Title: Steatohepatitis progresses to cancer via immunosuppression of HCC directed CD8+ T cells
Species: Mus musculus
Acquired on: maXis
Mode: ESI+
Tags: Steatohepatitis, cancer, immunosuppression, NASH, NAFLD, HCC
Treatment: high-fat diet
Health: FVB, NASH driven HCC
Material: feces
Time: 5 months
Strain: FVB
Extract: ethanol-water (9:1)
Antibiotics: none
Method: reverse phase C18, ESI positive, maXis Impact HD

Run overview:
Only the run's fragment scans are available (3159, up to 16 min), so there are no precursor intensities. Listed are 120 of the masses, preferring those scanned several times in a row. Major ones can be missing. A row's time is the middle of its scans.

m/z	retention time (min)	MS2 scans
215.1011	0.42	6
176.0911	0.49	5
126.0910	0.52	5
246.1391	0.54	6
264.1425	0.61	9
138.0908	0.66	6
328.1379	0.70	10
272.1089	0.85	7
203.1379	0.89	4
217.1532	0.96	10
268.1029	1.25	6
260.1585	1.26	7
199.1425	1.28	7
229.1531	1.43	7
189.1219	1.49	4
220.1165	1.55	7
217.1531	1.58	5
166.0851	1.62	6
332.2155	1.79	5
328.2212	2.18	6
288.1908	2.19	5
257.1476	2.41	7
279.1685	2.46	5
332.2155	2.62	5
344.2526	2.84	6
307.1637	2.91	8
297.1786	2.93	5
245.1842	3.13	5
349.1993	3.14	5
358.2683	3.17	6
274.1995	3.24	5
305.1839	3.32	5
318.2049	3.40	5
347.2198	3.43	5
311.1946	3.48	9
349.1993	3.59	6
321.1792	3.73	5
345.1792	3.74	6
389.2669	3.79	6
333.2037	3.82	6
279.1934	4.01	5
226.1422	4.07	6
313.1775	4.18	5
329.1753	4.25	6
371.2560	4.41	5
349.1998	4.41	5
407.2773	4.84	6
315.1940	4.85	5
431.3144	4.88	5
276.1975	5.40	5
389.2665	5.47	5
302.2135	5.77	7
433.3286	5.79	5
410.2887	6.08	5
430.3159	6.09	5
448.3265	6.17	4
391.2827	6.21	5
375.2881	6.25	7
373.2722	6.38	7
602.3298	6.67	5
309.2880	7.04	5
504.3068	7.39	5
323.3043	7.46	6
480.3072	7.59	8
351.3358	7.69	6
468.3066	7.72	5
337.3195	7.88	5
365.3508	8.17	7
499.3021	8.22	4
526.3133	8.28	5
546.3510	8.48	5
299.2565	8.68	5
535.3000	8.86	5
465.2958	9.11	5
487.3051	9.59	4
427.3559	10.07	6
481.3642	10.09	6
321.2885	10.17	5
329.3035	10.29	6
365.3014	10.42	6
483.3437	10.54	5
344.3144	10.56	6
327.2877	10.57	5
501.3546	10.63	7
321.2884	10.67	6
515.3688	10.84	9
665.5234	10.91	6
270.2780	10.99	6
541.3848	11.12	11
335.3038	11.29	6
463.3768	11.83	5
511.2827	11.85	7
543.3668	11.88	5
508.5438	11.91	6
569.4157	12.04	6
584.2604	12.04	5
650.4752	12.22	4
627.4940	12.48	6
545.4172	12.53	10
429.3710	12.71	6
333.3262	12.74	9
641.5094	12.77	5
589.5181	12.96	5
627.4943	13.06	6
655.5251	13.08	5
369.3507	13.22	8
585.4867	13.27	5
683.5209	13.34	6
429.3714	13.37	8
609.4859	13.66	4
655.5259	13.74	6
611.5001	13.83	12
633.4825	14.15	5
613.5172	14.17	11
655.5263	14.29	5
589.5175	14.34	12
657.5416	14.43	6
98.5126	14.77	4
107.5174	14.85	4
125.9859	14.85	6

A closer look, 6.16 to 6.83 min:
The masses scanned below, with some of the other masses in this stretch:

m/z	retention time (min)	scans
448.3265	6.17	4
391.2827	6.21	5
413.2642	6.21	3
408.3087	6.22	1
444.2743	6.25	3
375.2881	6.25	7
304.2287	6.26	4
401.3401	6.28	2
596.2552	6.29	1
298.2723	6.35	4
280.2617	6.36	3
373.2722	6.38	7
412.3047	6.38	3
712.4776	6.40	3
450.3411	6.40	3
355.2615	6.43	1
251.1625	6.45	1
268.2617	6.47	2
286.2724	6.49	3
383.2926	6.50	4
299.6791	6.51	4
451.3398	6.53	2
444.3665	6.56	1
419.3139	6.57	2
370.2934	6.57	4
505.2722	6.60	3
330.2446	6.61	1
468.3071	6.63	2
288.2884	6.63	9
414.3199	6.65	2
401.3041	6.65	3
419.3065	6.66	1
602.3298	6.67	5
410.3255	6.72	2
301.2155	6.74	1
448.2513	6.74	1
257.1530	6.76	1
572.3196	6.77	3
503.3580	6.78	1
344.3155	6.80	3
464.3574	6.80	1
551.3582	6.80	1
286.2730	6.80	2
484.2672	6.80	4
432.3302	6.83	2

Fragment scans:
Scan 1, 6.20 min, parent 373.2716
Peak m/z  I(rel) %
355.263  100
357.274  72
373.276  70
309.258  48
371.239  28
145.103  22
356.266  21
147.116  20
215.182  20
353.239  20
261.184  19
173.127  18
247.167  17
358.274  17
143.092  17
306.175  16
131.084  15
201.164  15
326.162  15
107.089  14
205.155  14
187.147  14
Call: Losses from the precursor: H2O to 355.263, CH2O2 + H2O to 309.258. Fragments: 355.263 C24H35O2+, 309.258 C23H33+, 261.184 C17H25O2+, 147.116 C11H15+. The ion is C24H37O3+. May be an in-source fragment. Some main peaks are unassigned, so the spectrum may be mixed.

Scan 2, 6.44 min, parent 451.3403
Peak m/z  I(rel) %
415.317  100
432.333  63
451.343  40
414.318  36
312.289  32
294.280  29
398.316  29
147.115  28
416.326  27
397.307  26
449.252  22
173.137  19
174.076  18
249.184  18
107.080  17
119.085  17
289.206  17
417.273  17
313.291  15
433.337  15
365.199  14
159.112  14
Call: Losses from the precursor: 3 H2O to 397.307. Assigned product ions: 415.317 C27H43O3+, 147.115 C11H15+. Best ion formula, uncertain: C27H47O5+.

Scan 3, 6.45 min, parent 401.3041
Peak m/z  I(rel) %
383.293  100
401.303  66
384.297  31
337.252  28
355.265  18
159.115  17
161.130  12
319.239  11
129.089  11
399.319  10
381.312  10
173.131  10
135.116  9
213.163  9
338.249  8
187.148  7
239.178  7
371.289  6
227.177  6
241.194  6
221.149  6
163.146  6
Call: Losses from the precursor: H2O to 383.293, C2H6O to 355.265. Fragments: 383.293 C26H39O2+, 337.252 C24H33O+, 159.115 C12H15+. Tentatively CCOC(=O)CCC(C)C1CCC2C3C(O)C(O)C4CC(O)CCC4(C)C3CCC12C or a related isomer (C26H44O5, [M+H-2H2O]+). Likely class: Steroids and steroid derivatives.
Possible structures for C26H44O5 [M+H-2H2O]+ (probability): CCOC(=O)CCC(C)C1CCC2C3C(O)C(O)C4CC(O)CCC4(C)C3CCC12C: 0.40 | something else: 0.60

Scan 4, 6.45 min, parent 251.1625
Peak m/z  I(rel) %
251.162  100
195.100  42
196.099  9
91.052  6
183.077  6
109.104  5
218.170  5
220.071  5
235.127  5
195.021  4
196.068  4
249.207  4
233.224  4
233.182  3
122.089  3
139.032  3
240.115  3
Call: Losses from the precursor: C4H8 to 195.100. Best ion formula, uncertain: C15H23O3+.

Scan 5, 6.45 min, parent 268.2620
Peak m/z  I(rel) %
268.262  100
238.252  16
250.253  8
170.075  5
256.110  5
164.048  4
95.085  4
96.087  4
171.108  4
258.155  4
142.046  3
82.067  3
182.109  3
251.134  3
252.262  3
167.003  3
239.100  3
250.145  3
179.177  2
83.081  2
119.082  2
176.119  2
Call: Losses from the precursor: H2O to 250.253, CH2O to 238.252. Assigned ions: 250.253 C17H32N+, 238.252 C16H32N+, 95.085 C7H11+. C17H34NO+; most likely C17H33NO as [M+H]+. No structure assigned.

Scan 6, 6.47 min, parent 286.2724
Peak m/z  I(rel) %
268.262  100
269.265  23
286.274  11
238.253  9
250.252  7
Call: Losses from the precursor: H2O to 268.262. Fragment formulas: 268.262 C17H34NO+, 238.253 C16H32N+. Tentatively 1-aminoheptadec-3-ene-1,2-diol, CCCCCCCCCCCCCC=CC(O)C(N)O or a related isomer (C17H35NO2, [M+H]+).

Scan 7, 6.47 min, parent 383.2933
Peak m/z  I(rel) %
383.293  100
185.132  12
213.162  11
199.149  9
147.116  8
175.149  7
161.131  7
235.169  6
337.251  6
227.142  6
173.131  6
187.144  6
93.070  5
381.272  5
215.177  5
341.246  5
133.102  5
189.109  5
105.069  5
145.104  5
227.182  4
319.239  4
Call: Losses from the precursor: C3H6 to 341.246, C2H6O to 337.251. Fragment formulas: 213.162 C16H21+, 185.132 C14H17+. Best ion formula, uncertain: C26H39O2+.

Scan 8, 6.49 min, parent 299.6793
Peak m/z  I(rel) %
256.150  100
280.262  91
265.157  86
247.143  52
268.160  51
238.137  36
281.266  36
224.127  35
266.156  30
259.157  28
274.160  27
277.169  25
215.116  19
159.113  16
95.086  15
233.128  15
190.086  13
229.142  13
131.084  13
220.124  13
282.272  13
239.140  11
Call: By mass alone: 95.086 C7H11+. Formula: undetermined. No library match.

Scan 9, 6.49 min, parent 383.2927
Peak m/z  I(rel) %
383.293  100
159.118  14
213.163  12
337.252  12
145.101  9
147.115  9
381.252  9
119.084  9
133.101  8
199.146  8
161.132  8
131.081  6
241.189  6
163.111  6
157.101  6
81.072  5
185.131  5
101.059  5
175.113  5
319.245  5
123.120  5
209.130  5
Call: Losses from the precursor: C2H6O to 337.252. Fragment formulas: 337.252 C24H33O+, 213.163 C16H21+, 199.146 C15H19+, 159.118 C12H15+, 145.101 C11H13+, 133.101 C10H13+. Best ion formula, uncertain: C26H39O2+.
Possible structures for C26H38O2 [M+H]+ (probability): Quingestrone, CC(=O)C1CCC2C3CC=C4C=C(OC5CCCC5)CCC4(C)C3CCC12C: 0.10 | C=C1CCC(C(C)CCC=C(C)C(=O)OC)C2C1CCC1=CCCC3(C)C1C23: 0.03 | something else: 0.87

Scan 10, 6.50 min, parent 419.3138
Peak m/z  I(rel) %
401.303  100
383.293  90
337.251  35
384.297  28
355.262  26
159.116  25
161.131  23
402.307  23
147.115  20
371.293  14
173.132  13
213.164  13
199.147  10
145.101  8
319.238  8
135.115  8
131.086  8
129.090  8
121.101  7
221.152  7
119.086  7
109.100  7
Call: Fragment formulas: 401.303 C26H41O3+, 383.293 C26H39O2+, 337.251 C24H33O+. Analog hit: 1beta,3alpha,7alpha-Trihydroxy-5beta-cholan-24-oic Acid | CC(CCC(=O)O)C1CCC2C3C(O)CC4CC(O)CC(O)C4(C)C3CCC12C | [M+H-H2O]+ | delta +28.0313 | +C2H4. That gives C26H43O4+. The scaffold is a hypothesis.

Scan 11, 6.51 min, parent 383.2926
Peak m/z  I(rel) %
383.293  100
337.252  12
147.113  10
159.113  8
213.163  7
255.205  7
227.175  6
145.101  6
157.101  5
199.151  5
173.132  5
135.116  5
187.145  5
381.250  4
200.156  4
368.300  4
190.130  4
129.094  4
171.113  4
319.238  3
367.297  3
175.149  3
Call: Losses from the precursor: C2H6O to 337.252. Assigned product ions: 337.252 C24H33O+, 213.163 C16H21+, 173.132 C13H17+, 157.101 C12H13+, 145.101 C11H13+, 135.116 C10H15+. The ion is C26H39O2+.

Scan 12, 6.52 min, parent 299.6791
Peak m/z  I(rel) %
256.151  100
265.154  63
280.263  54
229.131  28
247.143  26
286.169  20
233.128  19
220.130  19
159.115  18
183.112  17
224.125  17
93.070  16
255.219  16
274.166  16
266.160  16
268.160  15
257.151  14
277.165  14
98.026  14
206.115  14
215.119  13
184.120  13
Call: By mass alone: 93.070 C7H9+. Formula: undetermined. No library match.

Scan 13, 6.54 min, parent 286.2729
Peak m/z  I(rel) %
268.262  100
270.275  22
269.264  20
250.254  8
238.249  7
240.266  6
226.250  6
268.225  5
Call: Losses from the precursor: H2O to 268.262. C17H36NO2+; most likely C17H35NO2 as [M+H]+. No structure assigned. This scan alone may not settle the call.

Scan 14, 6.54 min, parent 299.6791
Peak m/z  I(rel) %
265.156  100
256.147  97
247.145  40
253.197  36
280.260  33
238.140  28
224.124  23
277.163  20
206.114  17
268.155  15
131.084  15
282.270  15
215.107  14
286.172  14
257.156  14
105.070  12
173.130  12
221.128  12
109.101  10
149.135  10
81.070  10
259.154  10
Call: By mass alone: 81.070 C6H9+. Formula: undetermined. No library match.

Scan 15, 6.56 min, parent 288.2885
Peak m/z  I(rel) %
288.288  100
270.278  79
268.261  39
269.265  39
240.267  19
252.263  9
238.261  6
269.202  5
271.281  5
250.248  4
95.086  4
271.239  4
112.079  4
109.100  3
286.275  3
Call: Losses from the precursor: H2O to 270.278. Fragment formulas: 270.278 C17H36NO+, 240.267 C16H34N+, 95.086 C7H11+. C17H38NO2+; most likely C17H37NO2 as [M+H]+. No structure assigned.

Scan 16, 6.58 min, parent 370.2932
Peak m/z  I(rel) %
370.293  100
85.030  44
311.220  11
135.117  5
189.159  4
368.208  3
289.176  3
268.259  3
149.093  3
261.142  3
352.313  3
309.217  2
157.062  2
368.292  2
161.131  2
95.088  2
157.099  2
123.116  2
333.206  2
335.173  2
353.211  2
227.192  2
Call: Losses from the precursor: C3H9N to 311.220. The ion is C21H40NO4+.

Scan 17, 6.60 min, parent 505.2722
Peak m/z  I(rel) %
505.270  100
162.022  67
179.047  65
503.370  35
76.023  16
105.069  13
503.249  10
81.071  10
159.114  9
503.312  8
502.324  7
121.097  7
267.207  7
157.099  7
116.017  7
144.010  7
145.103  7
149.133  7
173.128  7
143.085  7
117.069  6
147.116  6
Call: By mass alone: 149.133 C11H17+, 117.069 C9H9+, 105.069 C8H9+, 81.071 C6H9+. Formula: undetermined. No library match.

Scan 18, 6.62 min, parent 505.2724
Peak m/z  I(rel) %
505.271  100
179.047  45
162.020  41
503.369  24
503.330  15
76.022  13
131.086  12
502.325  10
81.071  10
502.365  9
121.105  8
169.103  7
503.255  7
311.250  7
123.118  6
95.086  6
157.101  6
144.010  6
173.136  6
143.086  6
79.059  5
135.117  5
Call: By mass alone: 157.101 C12H13+, 135.117 C10H15+, 131.086 C10H11+, 95.086 C7H11+. Formula: undetermined. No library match.

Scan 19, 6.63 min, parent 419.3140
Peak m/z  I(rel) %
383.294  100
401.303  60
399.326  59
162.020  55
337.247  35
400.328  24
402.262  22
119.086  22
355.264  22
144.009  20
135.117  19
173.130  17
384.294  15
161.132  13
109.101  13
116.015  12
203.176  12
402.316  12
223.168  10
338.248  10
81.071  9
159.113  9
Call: Losses from the precursor: H2O to 401.303, 2 H2O to 383.294. Fragment formulas: 401.303 C26H41O3+, 383.294 C26H39O2+, 355.264 C24H35O2+, 161.132 C12H17+, 135.117 C10H15+, 119.086 C9H11+. The ion is C26H43O4+.

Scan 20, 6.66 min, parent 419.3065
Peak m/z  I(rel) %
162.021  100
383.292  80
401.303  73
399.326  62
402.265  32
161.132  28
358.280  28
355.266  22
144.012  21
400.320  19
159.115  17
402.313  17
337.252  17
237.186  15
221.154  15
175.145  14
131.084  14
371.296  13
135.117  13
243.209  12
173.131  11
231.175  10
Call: By mass alone: 161.132 C12H17+, 135.117 C10H15+. Formula: undetermined. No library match.

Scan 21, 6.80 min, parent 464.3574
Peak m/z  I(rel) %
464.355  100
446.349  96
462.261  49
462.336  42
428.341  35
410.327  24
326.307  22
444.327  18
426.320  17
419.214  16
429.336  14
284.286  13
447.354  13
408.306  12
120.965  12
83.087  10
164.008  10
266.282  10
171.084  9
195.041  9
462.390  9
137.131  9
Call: Losses from the precursor: H2O to 446.349, 3 H2O to 410.327. Formula: undetermined. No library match.

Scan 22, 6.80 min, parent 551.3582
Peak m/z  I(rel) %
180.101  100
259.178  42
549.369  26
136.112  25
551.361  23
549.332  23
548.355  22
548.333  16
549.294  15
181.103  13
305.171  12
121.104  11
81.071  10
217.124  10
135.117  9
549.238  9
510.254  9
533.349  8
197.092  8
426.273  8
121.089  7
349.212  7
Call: By mass alone: 136.112 C9H14N+, 135.117 C10H15+, 81.071 C6H9+. Formula: undetermined. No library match.

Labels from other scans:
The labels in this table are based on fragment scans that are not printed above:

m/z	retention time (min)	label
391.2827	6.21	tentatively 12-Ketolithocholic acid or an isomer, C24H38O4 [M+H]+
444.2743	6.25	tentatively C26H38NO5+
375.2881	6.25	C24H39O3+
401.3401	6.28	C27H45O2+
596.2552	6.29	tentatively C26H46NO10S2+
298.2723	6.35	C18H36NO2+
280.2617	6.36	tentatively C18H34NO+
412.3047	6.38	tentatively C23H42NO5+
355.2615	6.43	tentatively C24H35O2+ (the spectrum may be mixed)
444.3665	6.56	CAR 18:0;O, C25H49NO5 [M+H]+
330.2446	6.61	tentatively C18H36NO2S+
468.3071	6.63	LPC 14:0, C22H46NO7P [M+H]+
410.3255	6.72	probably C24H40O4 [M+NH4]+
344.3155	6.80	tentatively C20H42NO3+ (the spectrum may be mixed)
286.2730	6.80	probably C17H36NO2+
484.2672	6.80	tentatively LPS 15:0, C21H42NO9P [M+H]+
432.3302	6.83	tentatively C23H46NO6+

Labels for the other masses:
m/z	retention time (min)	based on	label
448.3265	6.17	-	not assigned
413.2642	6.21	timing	probably [M+Na]+ of the molecule that gives 391.2827 (tentatively 12-Ketolithocholic acid or an isomer)
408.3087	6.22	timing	probably [M+NH4]+ of the molecule that gives 391.2827 (tentatively 12-Ketolithocholic acid or an isomer)
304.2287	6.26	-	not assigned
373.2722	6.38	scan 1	probably C24H37O3+ (the spectrum may be mixed)
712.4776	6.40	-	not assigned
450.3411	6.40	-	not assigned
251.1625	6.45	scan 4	tentatively C15H23O3+
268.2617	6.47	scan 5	probably C17H33NO [M+H]+
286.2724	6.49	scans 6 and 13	tentatively 1-aminoheptadec-3-ene-1,2-diol or an isomer, C17H35NO2 [M+H]+
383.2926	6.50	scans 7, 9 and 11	tentatively C26H39O2+
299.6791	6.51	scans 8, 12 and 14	not assigned
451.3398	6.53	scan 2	tentatively C27H47O5+
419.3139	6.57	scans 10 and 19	C26H43O4+
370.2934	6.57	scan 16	probably C21H40NO4+
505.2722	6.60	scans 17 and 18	not assigned
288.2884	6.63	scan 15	probably C17H37NO2 [M+H]+
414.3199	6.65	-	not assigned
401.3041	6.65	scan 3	tentatively CCOC(=O)CCC(C)C1CCC2C3C(O)C(O)C4CC(O)CCC4(C)C3CCC12C or an isomer, C26H44O5 [M+H-2H2O]+
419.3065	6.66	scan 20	not assigned
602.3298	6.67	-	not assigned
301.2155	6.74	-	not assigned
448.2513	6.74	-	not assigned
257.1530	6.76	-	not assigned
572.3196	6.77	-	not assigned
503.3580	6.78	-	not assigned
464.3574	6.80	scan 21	not assigned
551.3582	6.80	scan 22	not assigned

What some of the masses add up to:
- At 6.21 min, 3 masses probably come from one molecule, tentatively 12-Ketolithocholic acid or an isomer (C24H38O4): 391.2827 [M+H]+, 413.2642 [M+Na]+ and 408.3087 [M+NH4]+.